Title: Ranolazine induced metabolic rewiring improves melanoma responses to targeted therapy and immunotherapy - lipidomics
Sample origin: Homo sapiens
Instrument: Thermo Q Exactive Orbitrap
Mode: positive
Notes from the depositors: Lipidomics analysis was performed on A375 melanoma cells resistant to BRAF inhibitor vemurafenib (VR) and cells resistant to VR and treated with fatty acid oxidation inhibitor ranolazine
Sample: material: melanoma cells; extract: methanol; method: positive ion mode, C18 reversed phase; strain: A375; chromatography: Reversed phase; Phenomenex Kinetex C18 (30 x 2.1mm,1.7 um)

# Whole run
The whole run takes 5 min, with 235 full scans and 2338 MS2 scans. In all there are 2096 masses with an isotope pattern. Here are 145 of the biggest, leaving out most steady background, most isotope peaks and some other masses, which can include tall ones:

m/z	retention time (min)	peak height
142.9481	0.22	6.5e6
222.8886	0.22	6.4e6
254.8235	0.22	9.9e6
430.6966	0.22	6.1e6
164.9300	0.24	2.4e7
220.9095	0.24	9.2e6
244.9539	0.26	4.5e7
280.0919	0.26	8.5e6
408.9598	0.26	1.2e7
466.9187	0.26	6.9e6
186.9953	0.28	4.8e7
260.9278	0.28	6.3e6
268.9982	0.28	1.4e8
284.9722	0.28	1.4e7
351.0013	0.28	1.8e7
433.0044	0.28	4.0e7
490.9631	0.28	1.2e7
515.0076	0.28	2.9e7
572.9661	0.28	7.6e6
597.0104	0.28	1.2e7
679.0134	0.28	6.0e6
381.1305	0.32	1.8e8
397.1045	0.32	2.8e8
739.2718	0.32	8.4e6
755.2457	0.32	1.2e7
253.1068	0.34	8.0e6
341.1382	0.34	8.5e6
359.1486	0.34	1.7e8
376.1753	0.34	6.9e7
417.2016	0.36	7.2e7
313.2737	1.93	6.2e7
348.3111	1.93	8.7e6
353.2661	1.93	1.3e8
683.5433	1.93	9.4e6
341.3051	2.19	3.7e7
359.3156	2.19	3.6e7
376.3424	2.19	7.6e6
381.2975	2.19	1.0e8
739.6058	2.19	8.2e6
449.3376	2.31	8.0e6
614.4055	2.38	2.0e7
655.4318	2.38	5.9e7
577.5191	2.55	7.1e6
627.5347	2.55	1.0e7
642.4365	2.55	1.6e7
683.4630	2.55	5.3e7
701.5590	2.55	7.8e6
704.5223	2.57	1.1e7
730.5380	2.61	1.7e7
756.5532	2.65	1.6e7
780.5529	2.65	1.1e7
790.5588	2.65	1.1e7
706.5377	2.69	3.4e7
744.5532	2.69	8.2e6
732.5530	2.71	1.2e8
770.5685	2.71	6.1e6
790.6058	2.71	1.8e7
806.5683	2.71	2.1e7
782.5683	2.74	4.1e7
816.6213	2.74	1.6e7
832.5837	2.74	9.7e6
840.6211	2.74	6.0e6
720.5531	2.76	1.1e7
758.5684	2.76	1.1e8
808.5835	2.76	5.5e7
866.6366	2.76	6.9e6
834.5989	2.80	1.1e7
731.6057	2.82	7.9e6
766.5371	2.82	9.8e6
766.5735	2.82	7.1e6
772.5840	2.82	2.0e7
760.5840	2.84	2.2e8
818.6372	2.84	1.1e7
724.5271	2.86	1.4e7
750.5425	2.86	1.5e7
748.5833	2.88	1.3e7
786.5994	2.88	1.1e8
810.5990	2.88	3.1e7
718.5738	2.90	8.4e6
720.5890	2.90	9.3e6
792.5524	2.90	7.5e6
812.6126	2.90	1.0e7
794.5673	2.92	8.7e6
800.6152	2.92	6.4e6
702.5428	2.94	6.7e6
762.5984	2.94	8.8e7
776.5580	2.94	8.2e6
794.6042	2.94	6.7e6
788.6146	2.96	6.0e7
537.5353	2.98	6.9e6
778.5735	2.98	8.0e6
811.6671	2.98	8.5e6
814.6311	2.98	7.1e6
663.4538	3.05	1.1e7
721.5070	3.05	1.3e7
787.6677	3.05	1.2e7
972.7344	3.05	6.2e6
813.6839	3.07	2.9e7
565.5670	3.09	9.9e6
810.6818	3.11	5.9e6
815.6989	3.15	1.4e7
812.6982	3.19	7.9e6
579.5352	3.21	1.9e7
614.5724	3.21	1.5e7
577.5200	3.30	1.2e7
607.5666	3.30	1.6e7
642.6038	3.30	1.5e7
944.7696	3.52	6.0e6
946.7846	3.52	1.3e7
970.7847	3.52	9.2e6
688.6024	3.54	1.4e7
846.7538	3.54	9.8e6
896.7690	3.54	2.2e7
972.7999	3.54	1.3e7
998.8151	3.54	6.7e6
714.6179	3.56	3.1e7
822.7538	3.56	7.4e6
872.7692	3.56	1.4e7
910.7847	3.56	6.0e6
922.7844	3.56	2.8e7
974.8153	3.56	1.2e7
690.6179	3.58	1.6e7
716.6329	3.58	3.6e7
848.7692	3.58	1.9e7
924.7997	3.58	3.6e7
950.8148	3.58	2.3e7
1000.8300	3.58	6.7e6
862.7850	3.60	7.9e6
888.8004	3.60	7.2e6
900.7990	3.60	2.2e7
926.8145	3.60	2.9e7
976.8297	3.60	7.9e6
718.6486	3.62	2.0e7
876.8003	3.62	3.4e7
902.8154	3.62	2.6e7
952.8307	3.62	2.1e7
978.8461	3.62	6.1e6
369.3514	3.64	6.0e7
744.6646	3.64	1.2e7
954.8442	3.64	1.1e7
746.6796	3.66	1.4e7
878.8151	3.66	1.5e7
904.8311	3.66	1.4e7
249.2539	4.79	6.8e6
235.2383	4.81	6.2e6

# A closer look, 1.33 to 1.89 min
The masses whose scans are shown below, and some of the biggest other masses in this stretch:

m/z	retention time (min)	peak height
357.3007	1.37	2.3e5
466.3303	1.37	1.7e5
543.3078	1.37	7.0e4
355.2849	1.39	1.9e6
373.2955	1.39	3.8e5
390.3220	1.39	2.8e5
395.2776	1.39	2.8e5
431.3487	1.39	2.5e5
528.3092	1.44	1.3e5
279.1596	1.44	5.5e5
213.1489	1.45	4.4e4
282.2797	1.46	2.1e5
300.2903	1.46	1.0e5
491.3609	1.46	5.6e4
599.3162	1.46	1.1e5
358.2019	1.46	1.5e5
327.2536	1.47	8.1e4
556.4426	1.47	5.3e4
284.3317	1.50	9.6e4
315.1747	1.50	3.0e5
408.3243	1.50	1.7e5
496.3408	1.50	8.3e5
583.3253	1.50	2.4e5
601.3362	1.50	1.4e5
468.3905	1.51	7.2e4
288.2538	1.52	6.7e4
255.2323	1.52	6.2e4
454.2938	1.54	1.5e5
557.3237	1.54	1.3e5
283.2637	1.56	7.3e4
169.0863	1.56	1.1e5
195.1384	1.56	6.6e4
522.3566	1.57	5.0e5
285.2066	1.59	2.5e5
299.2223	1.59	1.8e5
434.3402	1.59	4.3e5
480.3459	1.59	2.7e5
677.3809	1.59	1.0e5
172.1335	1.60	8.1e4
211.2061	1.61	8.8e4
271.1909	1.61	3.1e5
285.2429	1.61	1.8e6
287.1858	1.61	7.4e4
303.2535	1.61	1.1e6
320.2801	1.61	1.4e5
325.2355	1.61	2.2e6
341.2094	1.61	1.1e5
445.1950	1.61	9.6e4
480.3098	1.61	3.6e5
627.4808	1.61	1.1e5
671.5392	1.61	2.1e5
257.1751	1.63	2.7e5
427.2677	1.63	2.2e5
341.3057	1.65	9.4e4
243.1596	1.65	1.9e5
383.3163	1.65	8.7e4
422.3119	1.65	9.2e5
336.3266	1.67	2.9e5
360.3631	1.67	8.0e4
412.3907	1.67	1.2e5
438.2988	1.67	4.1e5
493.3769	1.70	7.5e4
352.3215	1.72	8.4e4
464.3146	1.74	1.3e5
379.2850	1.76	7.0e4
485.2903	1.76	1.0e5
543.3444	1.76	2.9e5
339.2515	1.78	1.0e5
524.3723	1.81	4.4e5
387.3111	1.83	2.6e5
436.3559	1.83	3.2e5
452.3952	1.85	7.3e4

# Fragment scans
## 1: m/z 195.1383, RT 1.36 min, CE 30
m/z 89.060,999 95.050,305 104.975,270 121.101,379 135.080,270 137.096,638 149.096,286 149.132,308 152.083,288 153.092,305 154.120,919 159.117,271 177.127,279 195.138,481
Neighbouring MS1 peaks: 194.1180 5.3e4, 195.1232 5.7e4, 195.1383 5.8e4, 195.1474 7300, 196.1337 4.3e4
Best ion formula, uncertain: C12H19O2+. The spectrum may be mixed.
Peak assignments:
  195.138 C12H19O2+ precursor
  159.117 C12H15+ (loss of 2 H2O)
  153.092 C9H13O2+ (loss of C3H6)
  137.096 C9H13O+ (loss of C3H6O)
  135.080 C9H11O+ (loss of C3H8O)
  121.101 C9H13+ (loss of C3H6O2)
  95.050 C6H7O+ (loss of C6H12O)
Chance of each structure for C12H18O2 [M+H]+:
  CC1=C2CCCCC2(C)C(O)CC1=O (0.09)
  3-butyl-5,6,7,7a-tetrahydro-3H-2-benzofuran-1-one, CCCCC1OC(=O)C2CCCC=C12 (0.06)
  4-ethenyl-3-(3-methylbut-2-enyl)oxan-2-one, C=CC1CCOC(=O)C1CC=C(C)C (0.03)
  not listed (0.82)

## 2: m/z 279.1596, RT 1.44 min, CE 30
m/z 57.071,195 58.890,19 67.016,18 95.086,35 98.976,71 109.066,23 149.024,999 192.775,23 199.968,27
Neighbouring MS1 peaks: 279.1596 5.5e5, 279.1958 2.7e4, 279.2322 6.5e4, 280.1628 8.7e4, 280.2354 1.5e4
[M+H]+ of C16H22O4; best candidate, uncertain: MEHP, CCCCC(CC)COC(=O)c1ccccc1C(=O)O. Likely class: Benzene and substituted derivatives.
Peak assignments:
  149.024 C8H5O3+ (loss of C8H18O)
  57.071 C4H9+
Chance of each structure for C16H22O4 [M+H]+:
  MEHP, CCCCC(CC)COC(=O)c1ccccc1C(=O)O (0.53)
  Dibutyl phthalate, CCCCOC(=O)c1ccccc1C(=O)OCCCC (0.08)
  Octyl hydrogen phthalate, CCCCCCCCOC(=O)c1ccccc1C(=O)O (0.06)
  Diisobutyl phthalate, CC(C)COC(=O)c1ccccc1C(=O)OCC(C)C (0.04)
  not listed (0.29)

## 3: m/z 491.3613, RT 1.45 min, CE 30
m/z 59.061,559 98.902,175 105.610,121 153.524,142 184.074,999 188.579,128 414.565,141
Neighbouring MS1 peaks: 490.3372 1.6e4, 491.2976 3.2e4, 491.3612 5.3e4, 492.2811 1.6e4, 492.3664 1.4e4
A weak lead: SM 20:0;O2, C25H53N2O6P, [M+H-H2O]+.
Peak assignments:
  184.074 C5H15NO4P+
  59.061 C2H7N2+

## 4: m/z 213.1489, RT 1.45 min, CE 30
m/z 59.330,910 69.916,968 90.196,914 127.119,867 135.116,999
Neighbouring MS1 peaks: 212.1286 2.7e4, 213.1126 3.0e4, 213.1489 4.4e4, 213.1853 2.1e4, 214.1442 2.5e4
Ion formula C12H21O3+; adduct and structure open. This scan alone may not settle the call. Some main peaks are unassigned, so the spectrum may be mixed. The spectrum may be mixed.

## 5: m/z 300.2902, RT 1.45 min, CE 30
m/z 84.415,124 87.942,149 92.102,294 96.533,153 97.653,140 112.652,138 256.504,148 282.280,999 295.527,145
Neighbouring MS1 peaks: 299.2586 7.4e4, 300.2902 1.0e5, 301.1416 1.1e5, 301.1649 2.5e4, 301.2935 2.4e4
Ion formula C18H38NO2+; adduct and structure open. Some main peaks are unassigned, so the spectrum may be mixed.

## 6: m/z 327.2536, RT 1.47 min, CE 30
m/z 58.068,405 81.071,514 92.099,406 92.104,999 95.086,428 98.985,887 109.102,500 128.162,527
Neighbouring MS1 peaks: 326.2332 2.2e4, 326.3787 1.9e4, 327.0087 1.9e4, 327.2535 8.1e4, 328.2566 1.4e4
Best ion formula, uncertain: C19H35O4+. Possibly formed in the source. Some main peaks are unassigned, so the spectrum may be mixed. The spectrum may be mixed.

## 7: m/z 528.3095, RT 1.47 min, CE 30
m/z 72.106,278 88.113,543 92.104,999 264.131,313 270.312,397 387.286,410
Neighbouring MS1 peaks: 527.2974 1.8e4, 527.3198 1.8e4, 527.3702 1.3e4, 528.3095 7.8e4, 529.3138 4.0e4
Best ion formula, uncertain: C27H47NO7P+. This scan alone may not settle the call. Some main peaks are unassigned, so the spectrum may be mixed.

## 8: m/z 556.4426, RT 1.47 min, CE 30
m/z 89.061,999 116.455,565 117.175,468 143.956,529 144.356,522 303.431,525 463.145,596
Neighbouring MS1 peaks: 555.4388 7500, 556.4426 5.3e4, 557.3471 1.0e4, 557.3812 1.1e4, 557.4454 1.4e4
Ion C28H62NO9+, likely [M+NH4]+ of C28H58O9; structure open. Some main peaks are unassigned, so the spectrum may be mixed.

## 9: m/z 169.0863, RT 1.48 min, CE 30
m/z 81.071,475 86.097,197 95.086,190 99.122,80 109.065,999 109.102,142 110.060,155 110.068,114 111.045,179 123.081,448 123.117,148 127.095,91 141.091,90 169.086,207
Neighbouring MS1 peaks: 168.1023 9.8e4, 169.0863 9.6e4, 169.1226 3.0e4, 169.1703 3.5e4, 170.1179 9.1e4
Losses from the precursor: CH2O2 to 123.081, C2H4O2 to 109.065. Fragments with one fitting formula: 123.081 C8H11O+, 111.045 C6H7O2+, 109.102 C8H13+, 95.086 C7H11+, 81.071 C6H9+. The spectrum may be mixed.

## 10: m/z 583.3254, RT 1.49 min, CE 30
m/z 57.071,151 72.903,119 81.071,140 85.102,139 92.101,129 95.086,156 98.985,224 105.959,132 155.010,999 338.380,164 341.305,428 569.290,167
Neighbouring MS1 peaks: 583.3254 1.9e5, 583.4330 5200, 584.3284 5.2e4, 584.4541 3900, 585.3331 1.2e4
Best ion formula, uncertain: C27H52O11P+. Another ion of the same compound would help confirm this.

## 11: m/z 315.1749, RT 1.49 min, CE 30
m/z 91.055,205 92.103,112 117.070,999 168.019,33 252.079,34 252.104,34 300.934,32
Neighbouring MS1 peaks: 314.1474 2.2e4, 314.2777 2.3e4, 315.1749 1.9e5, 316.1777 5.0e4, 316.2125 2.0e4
Ranked ion formulas (unconfirmed): C23H23O+, score 0.78. Assuming C23H23O+: assigned ions: 117.070 C9H9+, 91.055 C7H7+.

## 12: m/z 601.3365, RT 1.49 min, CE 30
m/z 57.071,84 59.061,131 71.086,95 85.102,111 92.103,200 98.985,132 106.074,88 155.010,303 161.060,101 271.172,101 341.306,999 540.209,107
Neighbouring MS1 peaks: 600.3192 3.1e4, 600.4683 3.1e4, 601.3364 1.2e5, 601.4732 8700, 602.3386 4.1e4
Fragments with one fitting formula: 85.102 C6H13+, 71.086 C5H11+, 59.061 C2H7N2+, 57.071 C4H9+. Ranked ion formulas (unconfirmed): C28H50N4O8P+, score 0.21.

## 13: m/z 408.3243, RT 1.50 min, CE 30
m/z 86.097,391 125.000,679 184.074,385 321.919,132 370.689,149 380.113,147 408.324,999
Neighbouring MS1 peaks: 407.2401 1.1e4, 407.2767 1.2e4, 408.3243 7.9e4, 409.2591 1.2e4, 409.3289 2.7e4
Ranked ion formulas (unconfirmed): C21H47NO4P+, score 0.63. Assuming C21H47NO4P+: fragments: 184.074 C5H15NO4P+, 125.000 C2H6O4P+, 86.097 C5H12N+.

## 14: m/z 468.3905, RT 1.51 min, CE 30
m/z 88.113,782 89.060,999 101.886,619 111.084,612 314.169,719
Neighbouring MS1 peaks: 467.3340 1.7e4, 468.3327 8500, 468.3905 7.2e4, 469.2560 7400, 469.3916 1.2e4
Ion formula C24H54NO7+; adduct and structure open. This scan alone may not settle the call. Some main peaks are unassigned, so the spectrum may be mixed.

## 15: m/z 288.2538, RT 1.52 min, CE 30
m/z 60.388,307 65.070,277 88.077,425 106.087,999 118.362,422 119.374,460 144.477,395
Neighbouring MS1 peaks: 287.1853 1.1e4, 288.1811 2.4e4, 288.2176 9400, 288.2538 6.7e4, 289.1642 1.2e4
Tentatively Lauryl diethanolamide, CCCCCCCCCCCC(=O)N(CCO)CCO or a related isomer (C16H33NO3, [M+H]+). Some main peaks are unassigned, so the spectrum may be mixed.

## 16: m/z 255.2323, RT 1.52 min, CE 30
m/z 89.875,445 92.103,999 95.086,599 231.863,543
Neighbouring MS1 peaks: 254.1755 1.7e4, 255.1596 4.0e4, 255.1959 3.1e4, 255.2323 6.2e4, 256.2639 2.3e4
Ion formula C16H31O2+; adduct and structure open. This scan alone may not settle the call. Some main peaks are unassigned, so the spectrum may be mixed. The spectrum may be mixed.

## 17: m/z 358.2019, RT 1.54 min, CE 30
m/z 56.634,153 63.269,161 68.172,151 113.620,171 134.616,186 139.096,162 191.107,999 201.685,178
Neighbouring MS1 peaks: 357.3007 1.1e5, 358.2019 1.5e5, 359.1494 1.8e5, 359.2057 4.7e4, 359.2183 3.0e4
Best ion formula, uncertain: C21H28NO4+. This scan alone may not settle the call. Some main peaks are unassigned, so the spectrum may be mixed.

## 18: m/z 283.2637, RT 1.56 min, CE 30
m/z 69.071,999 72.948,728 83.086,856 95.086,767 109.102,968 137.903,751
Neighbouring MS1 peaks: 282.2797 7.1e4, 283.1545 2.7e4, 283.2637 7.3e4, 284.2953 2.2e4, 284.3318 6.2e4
A weak lead: FA 18:1, C18H34O2, [M+H]+. The spectrum may be mixed.
Peak assignments:
  109.102 C8H13+ (loss of C10H22O2)
  95.086 C7H11+ (loss of C11H24O2)
  83.086 C6H11+
  69.071 C5H9+

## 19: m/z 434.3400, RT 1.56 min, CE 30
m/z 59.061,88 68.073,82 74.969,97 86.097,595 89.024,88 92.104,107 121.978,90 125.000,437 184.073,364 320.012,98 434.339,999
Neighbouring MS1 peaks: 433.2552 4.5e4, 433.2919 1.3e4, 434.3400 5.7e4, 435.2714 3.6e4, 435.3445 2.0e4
Ion C23H49NO4P+, likely [M+H]+ of C23H48NO4P; structure open. Likely class: Organonitrogen compounds.
Peak assignments:
  434.339 C23H49NO4P+ precursor
  125.000 C2H6O4P+
  86.097 C5H12N+
Chance of each structure for C23H48NO4P [M+H]+:
  oleylphosphocholine, CCCCCCCCC=CCCCCCCCCOP(=O)([O-])OCC[N+](C)(C)C (0.14)
  not listed (0.86)

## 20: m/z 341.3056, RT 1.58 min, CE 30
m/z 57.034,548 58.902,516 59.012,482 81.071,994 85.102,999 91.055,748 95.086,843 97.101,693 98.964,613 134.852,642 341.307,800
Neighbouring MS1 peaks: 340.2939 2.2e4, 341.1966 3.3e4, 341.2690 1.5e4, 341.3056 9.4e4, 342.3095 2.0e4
Best ion formula, uncertain: C21H41O3+. The spectrum may be mixed.
Peak assignments:
  341.307 C21H41O3+ precursor
  97.101 C7H13+
  95.086 C7H11+
  91.055 C7H7+
  85.102 C6H13+
  81.071 C6H9+
  57.034 C3H5O+
Chance of each structure for C21H40O3 [M+H]+:
  Glycidyl stearate, CCCCCCCCCCCCCCCCCC(=O)OCC1CO1 (0.20)
  [(Z)-octadec-9-enyl] 2-hydroxypropanoate, CCCCCCCCC=CCCCCCCCCOC(=O)C(C)O (0.03)
  not listed (0.77)

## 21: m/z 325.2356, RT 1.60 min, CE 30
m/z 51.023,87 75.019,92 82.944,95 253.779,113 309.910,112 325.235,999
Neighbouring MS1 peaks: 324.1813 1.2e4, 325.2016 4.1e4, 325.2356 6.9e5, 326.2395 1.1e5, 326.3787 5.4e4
Ion formula C17H34NaO4+; adduct and structure open. Another ion of the same compound would help confirm this.

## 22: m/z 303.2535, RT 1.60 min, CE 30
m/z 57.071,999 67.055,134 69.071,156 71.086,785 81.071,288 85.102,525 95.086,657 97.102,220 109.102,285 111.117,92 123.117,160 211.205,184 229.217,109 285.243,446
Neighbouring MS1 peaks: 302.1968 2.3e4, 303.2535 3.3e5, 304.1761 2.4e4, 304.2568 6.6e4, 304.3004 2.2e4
Comes out with scan 21, and the two masses fit one molecule, C17H34O4, as [M+Na]+ there and [M+H]+ here. Lipid MG 14:0 (C17H34O4, [M+H]+), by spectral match. The spectrum gives chain length, not branching or attachment site. (monoacylglycerol).
Peak assignments:
  229.217 C14H29O2+ (loss of C3H6O2)
  123.117 C9H15+
  111.117 C8H15+ (loss of C9H20O4)
  109.102 C8H13+
  97.102 C7H13+
  95.086 C7H11+
  85.102 C6H13+
  81.071 C6H9+
  71.086 C5H11+
  69.071 C5H9+
  67.055 C5H7+
  57.071 C4H9+

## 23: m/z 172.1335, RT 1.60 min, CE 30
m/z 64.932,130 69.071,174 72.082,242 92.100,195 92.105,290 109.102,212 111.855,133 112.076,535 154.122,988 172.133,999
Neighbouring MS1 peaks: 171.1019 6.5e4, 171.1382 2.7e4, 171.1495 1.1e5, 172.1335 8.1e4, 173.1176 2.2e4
Ion formula C9H18NO2+; adduct and structure open. This scan alone may not settle the call.

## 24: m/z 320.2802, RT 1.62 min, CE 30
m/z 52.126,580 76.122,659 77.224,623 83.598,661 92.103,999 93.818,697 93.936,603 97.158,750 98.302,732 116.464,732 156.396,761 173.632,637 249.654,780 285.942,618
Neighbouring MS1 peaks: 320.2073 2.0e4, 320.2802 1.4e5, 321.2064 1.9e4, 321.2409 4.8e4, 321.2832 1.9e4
Appears at about the same time as scan 21, and together they fit one molecule, C17H34O4, as [M+Na]+ there and [M+NH4]+ here. That would make the ion C17H38NO4+.

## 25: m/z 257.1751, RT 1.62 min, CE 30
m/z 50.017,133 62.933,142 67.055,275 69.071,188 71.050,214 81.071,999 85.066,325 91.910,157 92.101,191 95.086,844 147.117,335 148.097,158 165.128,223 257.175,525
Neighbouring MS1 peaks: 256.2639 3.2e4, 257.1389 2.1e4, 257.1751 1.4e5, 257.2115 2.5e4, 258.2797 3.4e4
Best ion formula, uncertain: C14H25O4+.
Peak assignments:
  257.175 C14H25O4+ precursor
  165.128 C11H17O+ (loss of C3H8O3)
  95.086 C7H11+ (loss of C7H14O4)
  85.066 C5H9O+ (loss of C9H16O3)
  81.071 C6H9+ (loss of C8H16O4)
  71.050 C4H7O+ (loss of C10H18O3)
  69.071 C5H9+ (loss of C9H16O4)
  67.055 C5H7+ (loss of C9H18O4)

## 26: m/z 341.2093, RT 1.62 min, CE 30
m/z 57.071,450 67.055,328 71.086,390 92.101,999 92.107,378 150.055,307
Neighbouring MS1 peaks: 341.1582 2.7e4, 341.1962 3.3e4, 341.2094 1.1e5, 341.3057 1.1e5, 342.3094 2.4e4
Appears at about the same time as scan 22, and together they fit one molecule, C17H34O4, as [M+H]+ there and [M+K]+ here. That would make the ion C17H34KO4+.

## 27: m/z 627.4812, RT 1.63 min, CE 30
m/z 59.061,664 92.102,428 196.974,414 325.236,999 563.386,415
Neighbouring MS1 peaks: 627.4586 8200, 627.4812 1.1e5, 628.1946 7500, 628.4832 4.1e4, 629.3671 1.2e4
Appears at about the same time as scan 22, and the two masses fit one molecule, C17H34O4, as [M+H]+ there and [2M+Na]+ here. The ion is then C34H68NaO8+.

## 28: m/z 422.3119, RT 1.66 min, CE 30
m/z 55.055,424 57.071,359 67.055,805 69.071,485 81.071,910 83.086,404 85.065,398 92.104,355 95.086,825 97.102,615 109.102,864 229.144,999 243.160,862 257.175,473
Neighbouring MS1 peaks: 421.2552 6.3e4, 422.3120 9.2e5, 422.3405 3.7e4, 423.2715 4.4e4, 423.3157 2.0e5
Ranked ion formulas (unconfirmed): C21H44NO7+, score 0.57. Assuming C21H44NO7+: fragments: 229.144 C12H21O4+, 109.102 C8H13+, 97.102 C7H13+, 95.086 C7H11+, 85.065 C5H9O+, 83.086 C6H11+, 81.071 C6H9+, 69.071 C5H9+, 67.055 C5H7+, 57.071 C4H9+, 55.055 C4H7+.

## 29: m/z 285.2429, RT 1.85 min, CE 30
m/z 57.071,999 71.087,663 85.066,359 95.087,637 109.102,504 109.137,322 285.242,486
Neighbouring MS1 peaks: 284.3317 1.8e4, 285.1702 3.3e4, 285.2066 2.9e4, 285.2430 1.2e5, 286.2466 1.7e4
This mass peaks at the same time as that of scan 22, and the two masses fit one molecule, C17H34O4, as [M+H]+ there and [M+H-H2O]+ here. So this ion is probably C17H33O3+.
Peak assignments:
  285.242 C17H33O3+ precursor
  109.102 C8H13+ (loss of C9H20O3)
  95.087 C7H11+ (loss of C10H22O3)
  85.066 C5H9O+
  71.087 C5H11+
  57.071 C4H9+

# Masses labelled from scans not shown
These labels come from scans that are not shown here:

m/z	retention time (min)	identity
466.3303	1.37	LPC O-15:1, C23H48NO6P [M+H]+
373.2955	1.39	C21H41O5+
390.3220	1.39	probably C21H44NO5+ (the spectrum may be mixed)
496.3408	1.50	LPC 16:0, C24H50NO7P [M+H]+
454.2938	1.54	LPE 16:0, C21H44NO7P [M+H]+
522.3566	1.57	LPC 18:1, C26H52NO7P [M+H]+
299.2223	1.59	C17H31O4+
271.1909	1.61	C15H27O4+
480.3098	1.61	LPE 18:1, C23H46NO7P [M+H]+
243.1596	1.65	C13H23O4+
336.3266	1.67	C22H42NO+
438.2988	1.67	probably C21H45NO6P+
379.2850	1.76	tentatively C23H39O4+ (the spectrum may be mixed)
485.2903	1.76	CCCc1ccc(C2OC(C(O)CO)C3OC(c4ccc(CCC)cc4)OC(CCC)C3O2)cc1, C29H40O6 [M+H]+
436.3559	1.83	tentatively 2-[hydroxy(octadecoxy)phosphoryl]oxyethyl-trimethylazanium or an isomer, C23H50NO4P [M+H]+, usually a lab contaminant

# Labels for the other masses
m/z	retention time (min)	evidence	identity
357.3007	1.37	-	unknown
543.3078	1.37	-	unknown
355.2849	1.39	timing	probably [M+H-H2O]+ of the molecule that gives 373.2955 (C21H40O5)
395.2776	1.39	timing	probably [M+Na]+ of the molecule that gives 373.2955 (C21H40O5)
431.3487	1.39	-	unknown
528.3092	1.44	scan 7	tentatively C27H47NO7P+ (the spectrum may be mixed)
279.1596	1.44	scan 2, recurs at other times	tentatively MEHP, C16H22O4 [M+H]+, usually a lab contaminant (perhaps background, or a peak's tail)
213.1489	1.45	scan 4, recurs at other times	probably C12H21O3+ (the spectrum may be mixed) (perhaps background, or a peak's tail)
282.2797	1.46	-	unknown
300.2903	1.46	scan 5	probably C18H38NO2+ (the spectrum may be mixed)
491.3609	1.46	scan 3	tentatively SM 20:0;O2, C25H53N2O6P [M+H-H2O]+
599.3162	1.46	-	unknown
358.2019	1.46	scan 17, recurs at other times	tentatively C21H28NO4+ (the spectrum may be mixed) (perhaps background, or a peak's tail)
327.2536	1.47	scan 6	tentatively C19H35O4+ (the spectrum may be mixed)
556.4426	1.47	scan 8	probably C28H58O9 [M+NH4]+ (the spectrum may be mixed)
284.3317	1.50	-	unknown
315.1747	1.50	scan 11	unknown
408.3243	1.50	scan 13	unknown
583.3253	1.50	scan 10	tentatively C27H52O11P+
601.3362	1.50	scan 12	unknown
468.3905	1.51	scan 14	probably C24H54NO7+ (the spectrum may be mixed)
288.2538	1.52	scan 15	tentatively Lauryl diethanolamide or an isomer, C16H33NO3 [M+H]+ (the spectrum may be mixed), usually a lab contaminant
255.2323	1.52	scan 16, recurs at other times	probably C16H31O2+ (the spectrum may be mixed) (perhaps background, or a peak's tail)
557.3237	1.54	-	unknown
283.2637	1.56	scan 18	tentatively FA 18:1, C18H34O2 [M+H]+ (the spectrum may be mixed)
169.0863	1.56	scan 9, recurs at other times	unknown (perhaps background, or a peak's tail)
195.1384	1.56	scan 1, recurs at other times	tentatively C12H19O2+ (the spectrum may be mixed) (perhaps background, or a peak's tail)
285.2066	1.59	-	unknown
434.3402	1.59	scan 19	probably C23H48NO4P [M+H]+
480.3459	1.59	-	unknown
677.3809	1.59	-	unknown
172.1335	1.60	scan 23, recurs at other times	probably C9H18NO2+ (perhaps background, or a peak's tail)
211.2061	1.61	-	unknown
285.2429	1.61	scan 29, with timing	probably [M+H-H2O]+ of the molecule that gives 303.2535 (putatively MG 14:0)
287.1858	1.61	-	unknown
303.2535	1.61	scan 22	putatively MG 14:0, C17H34O4 [M+H]+
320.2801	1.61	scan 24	tentatively C17H38NO4+ (the spectrum may be mixed)
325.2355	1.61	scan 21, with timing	probably [M+Na]+ of the molecule that gives 303.2535 (putatively MG 14:0)
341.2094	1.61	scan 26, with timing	probably [M+K]+ of the molecule that gives 303.2535 (putatively MG 14:0)
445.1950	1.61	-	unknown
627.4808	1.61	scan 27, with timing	probably [2M+Na]+ of the molecule that gives 303.2535 (putatively MG 14:0)
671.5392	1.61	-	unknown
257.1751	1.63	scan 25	tentatively C14H25O4+
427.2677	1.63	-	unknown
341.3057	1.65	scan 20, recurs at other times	tentatively C21H41O3+ (the spectrum may be mixed) (perhaps background, or a peak's tail)
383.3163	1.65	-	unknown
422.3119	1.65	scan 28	unknown
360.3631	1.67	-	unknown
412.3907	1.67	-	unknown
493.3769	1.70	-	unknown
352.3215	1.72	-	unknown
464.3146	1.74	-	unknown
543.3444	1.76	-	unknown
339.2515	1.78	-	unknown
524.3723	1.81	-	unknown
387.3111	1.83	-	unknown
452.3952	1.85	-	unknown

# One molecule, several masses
- At 1.39 min, 3 masses probably come from one molecule, C21H40O5: 373.2955 [M+H]+, 395.2776 [M+Na]+ and 355.2849 [M+H-H2O]+.
- At 1.61 min, 5 masses probably come from one molecule, putatively MG 14:0 (C17H34O4): 303.2535 [M+H]+, 325.2355 [M+Na]+, 341.2094 [M+K]+, 285.2429 [M+H-H2O]+ and 627.4808 [2M+Na]+.